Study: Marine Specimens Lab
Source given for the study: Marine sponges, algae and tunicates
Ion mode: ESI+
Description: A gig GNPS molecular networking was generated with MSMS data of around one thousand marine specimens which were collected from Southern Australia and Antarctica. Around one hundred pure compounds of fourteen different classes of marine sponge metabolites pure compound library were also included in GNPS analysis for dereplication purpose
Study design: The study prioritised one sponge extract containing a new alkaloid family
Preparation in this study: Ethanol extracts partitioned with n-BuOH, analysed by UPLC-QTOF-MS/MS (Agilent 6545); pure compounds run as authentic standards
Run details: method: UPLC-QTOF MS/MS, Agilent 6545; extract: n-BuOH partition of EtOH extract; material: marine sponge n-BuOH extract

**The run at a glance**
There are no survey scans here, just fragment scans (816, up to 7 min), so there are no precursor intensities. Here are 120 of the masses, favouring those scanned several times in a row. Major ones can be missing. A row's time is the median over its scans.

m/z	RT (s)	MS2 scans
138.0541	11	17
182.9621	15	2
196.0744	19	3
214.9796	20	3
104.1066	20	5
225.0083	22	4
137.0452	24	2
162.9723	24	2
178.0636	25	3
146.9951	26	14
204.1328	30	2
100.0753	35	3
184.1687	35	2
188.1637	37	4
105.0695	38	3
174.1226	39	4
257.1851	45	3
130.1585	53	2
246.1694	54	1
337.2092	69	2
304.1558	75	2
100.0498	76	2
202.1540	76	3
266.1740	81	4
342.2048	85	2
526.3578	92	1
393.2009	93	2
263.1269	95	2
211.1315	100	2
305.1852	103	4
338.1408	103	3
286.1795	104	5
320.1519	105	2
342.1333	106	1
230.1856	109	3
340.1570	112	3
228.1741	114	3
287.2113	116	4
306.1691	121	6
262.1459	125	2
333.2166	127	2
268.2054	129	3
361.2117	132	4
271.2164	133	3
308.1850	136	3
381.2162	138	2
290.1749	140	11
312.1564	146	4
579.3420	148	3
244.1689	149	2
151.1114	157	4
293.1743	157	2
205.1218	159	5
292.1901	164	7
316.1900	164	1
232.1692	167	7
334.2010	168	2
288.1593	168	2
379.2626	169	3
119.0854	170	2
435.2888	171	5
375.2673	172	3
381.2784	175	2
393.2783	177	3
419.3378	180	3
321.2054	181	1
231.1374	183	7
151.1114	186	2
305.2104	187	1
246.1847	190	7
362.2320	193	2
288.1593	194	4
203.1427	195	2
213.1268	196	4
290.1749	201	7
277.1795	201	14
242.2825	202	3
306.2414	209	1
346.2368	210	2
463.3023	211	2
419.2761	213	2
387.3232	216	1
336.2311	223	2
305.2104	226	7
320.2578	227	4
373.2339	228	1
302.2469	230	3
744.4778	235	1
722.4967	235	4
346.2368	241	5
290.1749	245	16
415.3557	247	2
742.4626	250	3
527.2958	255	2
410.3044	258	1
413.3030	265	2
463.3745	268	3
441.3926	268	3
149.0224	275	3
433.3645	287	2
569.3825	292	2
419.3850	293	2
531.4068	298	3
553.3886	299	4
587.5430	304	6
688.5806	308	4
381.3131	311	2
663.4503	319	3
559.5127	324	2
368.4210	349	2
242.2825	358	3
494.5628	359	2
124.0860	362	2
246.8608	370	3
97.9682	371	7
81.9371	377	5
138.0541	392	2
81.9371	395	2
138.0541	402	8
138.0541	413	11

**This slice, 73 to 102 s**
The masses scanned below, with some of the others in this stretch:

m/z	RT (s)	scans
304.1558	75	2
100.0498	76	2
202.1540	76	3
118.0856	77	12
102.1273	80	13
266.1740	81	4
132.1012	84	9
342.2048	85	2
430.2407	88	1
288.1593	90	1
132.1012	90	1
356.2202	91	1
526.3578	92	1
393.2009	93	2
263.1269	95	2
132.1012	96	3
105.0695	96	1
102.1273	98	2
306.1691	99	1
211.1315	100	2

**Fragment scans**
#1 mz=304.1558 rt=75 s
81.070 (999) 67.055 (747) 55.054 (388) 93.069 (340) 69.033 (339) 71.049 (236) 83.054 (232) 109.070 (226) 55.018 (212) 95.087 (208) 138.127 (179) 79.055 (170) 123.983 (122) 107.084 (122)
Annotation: Tentative composition C17H22NO4+. A better scan would help confirm this.
Fragment ions:
55.018: C3H3O+
55.054: C4H7+
67.055: C5H7+
69.033: C4H5O+
71.049: C4H7O+
79.055: C6H7+
81.070: C6H9+
93.069: C7H9+
138.127: C9H16N+ (loss of C8H6O4)

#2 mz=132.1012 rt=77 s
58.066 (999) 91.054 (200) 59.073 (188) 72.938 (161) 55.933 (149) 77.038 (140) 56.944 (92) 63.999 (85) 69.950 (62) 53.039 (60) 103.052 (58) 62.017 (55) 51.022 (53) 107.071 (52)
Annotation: Ion formula C6H14NO2+; adduct and structure open. Likely class: Carboxylic acids and derivatives.
Fragment ions:
51.022: C4H3+
53.039: C4H5+
58.066: C3H8N+ (loss of C3H6O2)

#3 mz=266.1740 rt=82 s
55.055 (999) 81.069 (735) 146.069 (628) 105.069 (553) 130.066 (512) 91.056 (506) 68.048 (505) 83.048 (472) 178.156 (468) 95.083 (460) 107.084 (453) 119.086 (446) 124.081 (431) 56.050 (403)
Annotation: Ion formula C15H24NO3+; adduct and structure open.
Fragment ions:
55.055: C4H7+
56.050: C3H6N+
81.069: C6H9+ (loss of C9H15NO3)
83.048: C5H7O+ (loss of C10H17NO2)
105.069: C8H9+ (loss of C7H15NO3)
107.084: C8H11+ (loss of C7H13NO3)
119.086: C9H11+ (loss of C6H13NO3)
130.066: C9H8N+

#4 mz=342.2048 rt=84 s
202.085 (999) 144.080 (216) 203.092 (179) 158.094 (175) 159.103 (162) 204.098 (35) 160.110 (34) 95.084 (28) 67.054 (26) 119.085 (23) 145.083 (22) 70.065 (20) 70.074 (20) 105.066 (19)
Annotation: Tentative composition C21H28NO3+.
Fragment ions:
144.080: C10H10N+ (loss of C11H18O3)
202.085: C12H12NO2+ (loss of C9H16O)

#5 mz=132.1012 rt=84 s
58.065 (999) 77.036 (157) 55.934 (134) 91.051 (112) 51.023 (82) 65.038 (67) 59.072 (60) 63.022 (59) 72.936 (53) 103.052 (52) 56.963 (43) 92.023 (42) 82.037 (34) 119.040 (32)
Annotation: Likely formula C6H13NO2 ([M+H]+, ion C6H14NO2+). A better scan would help confirm this.
Fragment ions:
51.023: C4H3+
58.065: C3H8N+ (loss of C3H6O2)
63.022: C5H3+
65.038: C5H5+

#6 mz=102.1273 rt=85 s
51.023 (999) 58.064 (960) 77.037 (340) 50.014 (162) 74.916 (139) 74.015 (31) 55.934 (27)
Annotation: Likely formula C6H15N ([M+H]+, ion C6H16N+).

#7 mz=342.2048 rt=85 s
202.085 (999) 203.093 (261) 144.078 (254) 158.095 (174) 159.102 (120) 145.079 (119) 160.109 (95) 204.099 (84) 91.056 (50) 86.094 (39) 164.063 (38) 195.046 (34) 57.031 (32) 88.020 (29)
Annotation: Tentative composition C21H28NO3+.
Fragment ions:
158.095: C11H12N+ (loss of C10H16O3)
159.102: C8H15O3+ (loss of C13H13N)
202.085: C12H12NO2+ (loss of C9H16O)

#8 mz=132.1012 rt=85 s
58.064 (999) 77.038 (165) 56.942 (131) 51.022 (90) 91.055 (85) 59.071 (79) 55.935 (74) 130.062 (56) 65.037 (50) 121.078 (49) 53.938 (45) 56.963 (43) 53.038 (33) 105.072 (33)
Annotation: Ion formula C6H14NO2+; adduct and structure open. Likely class: Carboxylic acids and derivatives.
Fragment ions:
51.022: C4H3+
58.064: C3H8N+ (loss of C3H6O2)
65.037: C5H5+

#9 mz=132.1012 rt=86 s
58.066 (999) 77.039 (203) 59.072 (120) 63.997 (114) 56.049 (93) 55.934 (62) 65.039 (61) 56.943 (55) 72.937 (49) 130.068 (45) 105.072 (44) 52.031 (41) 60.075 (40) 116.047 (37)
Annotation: Ion formula C6H14NO2+; adduct and structure open. Likely class: Carboxylic acids and derivatives. A better scan would help confirm this.
Fragment ions:
56.049: C3H6N+ (loss of C3H8O2)
58.066: C3H8N+ (loss of C3H6O2)
65.039: C5H5+

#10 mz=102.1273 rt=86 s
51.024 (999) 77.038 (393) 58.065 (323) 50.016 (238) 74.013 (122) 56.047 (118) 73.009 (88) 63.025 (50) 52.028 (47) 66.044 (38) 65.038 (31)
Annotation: Ion formula C6H16N+; adduct and structure open. A better scan would help confirm this.

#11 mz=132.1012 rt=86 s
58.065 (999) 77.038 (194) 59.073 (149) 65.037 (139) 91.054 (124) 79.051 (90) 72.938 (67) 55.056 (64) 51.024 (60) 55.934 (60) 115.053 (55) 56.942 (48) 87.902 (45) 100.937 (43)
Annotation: Ion formula C6H14NO2+; adduct and structure open. Likely class: Carboxylic acids and derivatives. A better scan would help confirm this.
Fragment ions:
51.024: C4H3+
58.065: C3H8N+ (loss of C3H6O2)
65.037: C5H5+

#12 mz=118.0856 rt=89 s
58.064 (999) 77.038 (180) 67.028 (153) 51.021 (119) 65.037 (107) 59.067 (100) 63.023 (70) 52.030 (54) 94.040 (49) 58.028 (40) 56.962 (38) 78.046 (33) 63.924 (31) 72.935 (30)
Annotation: Ion formula C5H12NO2+; adduct and structure open.
Fragment ions:
51.021: C4H3+
58.064: C3H8N+ (loss of C2H4O2)
65.037: C5H5+ (loss of 2 H2O + NH3)

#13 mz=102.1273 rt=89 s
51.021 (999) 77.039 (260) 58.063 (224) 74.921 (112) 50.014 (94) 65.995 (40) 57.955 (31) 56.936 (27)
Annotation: Ion formula C6H16N+; adduct and structure open. A better scan would help confirm this. Some main peaks are unassigned, so the spectrum may be mixed.

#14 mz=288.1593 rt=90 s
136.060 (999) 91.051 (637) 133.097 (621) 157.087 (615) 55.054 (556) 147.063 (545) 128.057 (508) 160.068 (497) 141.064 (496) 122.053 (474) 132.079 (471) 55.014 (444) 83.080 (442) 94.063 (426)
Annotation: Tentative composition C17H22NO3+. Some main peaks are unassigned, so the spectrum may be mixed.

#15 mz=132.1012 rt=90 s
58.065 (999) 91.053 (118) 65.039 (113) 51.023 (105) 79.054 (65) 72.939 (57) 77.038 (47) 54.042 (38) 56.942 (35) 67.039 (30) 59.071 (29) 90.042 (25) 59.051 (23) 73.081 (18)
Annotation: Ion formula C6H14NO2+; adduct and structure open. A better scan would help confirm this.
Fragment ions:
51.023: C4H3+
58.065: C3H8N+ (loss of C3H6O2)
65.039: C5H5+
79.054: C6H7+ (loss of 2 H2O + NH3)
Possible structures (probability):
(3-hydroxy-2-oxopropyl)-trimethylazanium, C[N+](C)(C)CC(=O)CO as [M]+: 0.04
Alanine betaine, CC(C(=O)[O-])[N+](C)(C)C as [M]+: 0.04
(2-methoxy-2-oxoethyl)-trimethylazanium, COC(=O)C[N+](C)(C)C as [M]+: 0.03
other: 0.89

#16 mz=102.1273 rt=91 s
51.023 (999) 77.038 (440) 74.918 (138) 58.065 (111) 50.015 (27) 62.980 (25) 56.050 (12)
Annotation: Likely formula C6H15N ([M+H]+, ion C6H16N+).

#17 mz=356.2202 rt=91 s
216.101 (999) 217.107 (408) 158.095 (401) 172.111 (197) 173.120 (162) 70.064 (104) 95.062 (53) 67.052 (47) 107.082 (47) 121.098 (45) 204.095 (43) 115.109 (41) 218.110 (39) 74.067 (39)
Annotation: Tentative composition C22H30NO3+.
Fragment ions:
70.064: C4H8N+
158.095: C11H12N+ (loss of C11H18O3)
172.111: C12H14N+ (loss of C10H16O3)
216.101: C13H14NO2+ (loss of C9H16O)

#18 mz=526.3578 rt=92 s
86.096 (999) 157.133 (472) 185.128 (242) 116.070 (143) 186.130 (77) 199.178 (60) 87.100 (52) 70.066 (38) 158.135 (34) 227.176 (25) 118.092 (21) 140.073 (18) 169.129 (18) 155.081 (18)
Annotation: Ion formula C26H48N5O6+; adduct and structure open. Likely class: Polypeptides.
Fragment ions:
86.096: C5H12N+
116.070: C5H10NO2+
157.133: C8H17N2O+
185.128: C9H17N2O2+

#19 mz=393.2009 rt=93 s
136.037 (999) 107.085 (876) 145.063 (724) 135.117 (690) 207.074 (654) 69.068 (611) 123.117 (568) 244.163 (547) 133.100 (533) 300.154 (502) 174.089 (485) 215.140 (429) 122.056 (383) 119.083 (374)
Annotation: Low-mass fragments fit 135.117 C10H15+, 123.117 C9H15+.

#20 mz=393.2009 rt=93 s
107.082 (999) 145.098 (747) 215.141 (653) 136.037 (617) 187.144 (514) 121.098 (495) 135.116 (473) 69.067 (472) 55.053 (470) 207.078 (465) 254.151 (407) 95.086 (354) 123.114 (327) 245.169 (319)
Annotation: Tentative formulas, best first: C20H29N2O6+, score 0.15. Low-mass fragments fit 95.086 C7H11+, 55.053 C4H7+.

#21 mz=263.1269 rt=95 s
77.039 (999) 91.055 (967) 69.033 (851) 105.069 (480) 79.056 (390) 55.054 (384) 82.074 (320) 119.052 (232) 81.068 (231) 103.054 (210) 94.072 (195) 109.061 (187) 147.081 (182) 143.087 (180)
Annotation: Likely formula C15H18O4 ([M+H]+, ion C15H19O4+).
Fragment ions:
55.054: C4H7+
69.033: C4H5O+ (loss of C11H14O3)
77.039: C6H5+ (loss of C9H14O4)
81.068: C6H9+ (loss of C9H10O4)
91.055: C7H7+ (loss of C8H12O4)
103.054: C8H7+ (loss of C7H12O4)
105.069: C8H9+ (loss of C7H10O4)
143.087: C11H11+ (loss of C4H8O4)
147.081: C10H11O+ (loss of C5H8O3)

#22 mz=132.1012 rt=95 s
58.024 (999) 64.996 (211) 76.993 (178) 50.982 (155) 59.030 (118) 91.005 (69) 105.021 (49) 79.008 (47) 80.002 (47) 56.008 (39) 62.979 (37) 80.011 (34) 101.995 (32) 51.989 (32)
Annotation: Tentative composition C6H14NO2+. Some main peaks are unassigned, so the spectrum may be mixed.

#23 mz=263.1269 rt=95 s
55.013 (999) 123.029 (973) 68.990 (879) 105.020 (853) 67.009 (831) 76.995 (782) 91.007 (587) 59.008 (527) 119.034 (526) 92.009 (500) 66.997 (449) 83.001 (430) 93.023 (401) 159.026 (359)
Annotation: Ion formula C15H19O4+; adduct and structure open. A better scan would help confirm this. Some main peaks are unassigned, so the spectrum may be mixed.

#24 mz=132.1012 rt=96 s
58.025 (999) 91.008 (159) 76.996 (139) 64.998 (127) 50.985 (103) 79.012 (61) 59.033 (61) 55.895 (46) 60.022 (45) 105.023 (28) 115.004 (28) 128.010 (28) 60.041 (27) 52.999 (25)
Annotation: Tentative composition C6H14NO2+. Some main peaks are unassigned, so the spectrum may be mixed.

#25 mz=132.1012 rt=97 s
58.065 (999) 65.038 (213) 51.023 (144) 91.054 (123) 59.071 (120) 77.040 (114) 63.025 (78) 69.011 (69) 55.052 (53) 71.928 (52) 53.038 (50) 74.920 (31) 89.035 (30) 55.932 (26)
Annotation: Ion formula C6H14NO2+; adduct and structure open. A better scan would help confirm this.
Fragment ions:
51.023: C4H3+
53.038: C4H5+
58.065: C3H8N+ (loss of C3H6O2)
65.038: C5H5+

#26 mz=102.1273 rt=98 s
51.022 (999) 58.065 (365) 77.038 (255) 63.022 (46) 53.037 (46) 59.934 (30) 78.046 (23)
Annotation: Likely formula C6H15N ([M+H]+, ion C6H16N+).

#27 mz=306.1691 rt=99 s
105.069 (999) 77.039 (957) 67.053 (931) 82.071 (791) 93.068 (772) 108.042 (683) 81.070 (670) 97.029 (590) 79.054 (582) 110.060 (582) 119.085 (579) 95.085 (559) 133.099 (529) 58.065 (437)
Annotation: Tentative composition C17H24NO4+.
Fragment ions:
58.065: C3H8N+
67.053: C5H7+
77.039: C6H5+
79.054: C6H7+
81.070: C6H9+
95.085: C7H11+
97.029: C5H5O2+
105.069: C8H9+
110.060: C6H8NO+ (loss of C11H16O3)
119.085: C9H11+ (loss of C8H13NO4)

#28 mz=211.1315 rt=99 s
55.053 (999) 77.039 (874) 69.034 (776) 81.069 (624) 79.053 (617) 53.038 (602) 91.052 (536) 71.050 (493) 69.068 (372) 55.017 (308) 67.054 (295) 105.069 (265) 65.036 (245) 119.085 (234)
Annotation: Likely formula C12H18O3 ([M+H]+, ion C12H19O3+).
Fragment ions:
53.038: C4H5+ (loss of C8H14O3)
55.017: C3H3O+ (loss of C9H16O2)
55.053: C4H7+ (loss of C8H12O3)
67.054: C5H7+ (loss of C7H12O3)
69.034: C4H5O+ (loss of C8H14O2)
71.050: C4H7O+ (loss of C8H12O2)
77.039: C6H5+ (loss of C6H14O3)
79.053: C6H7+ (loss of C6H12O3)
81.069: C6H9+ (loss of C6H10O3)
105.069: C8H9+ (loss of C4H10O3)
119.085: C9H11+ (loss of C3H8O3)

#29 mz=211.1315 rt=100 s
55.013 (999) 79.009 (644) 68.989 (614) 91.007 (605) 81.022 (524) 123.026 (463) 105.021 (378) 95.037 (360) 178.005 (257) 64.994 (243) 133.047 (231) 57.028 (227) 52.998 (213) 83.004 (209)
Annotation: Ion formula C12H19O3+; adduct and structure open. A better scan would help confirm this. Some main peaks are unassigned, so the spectrum may be mixed.

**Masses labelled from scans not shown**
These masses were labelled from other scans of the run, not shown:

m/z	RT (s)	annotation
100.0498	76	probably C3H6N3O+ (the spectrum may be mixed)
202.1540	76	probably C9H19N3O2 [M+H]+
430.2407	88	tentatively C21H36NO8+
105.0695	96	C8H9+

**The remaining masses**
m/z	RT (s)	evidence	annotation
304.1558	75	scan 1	tentatively C17H22NO4+
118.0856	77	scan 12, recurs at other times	C5H12NO2+ (perhaps background, or a peak's tail)
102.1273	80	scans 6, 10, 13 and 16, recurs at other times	probably C6H15N [M+H]+ (perhaps background, or a peak's tail)
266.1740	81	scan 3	C15H24NO3+
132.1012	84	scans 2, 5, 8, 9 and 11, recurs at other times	probably C6H13NO2 [M+H]+ (perhaps background, or a peak's tail)
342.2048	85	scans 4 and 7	tentatively C21H28NO3+
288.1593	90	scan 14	tentatively C17H22NO3+ (the spectrum may be mixed)
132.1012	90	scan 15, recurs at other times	probably C6H14NO2+ (perhaps background, or a peak's tail)
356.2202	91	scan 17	tentatively C22H30NO3+
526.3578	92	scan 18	C26H48N5O6+
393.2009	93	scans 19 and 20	not assigned
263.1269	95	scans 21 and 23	probably C15H18O4 [M+H]+
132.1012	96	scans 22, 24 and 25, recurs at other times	tentatively C6H14NO2+ (the spectrum may be mixed) (perhaps background, or a peak's tail)
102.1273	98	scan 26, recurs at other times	probably C6H15N [M+H]+ (perhaps background, or a peak's tail)
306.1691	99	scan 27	tentatively C17H24NO4+
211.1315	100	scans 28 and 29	probably C12H18O3 [M+H]+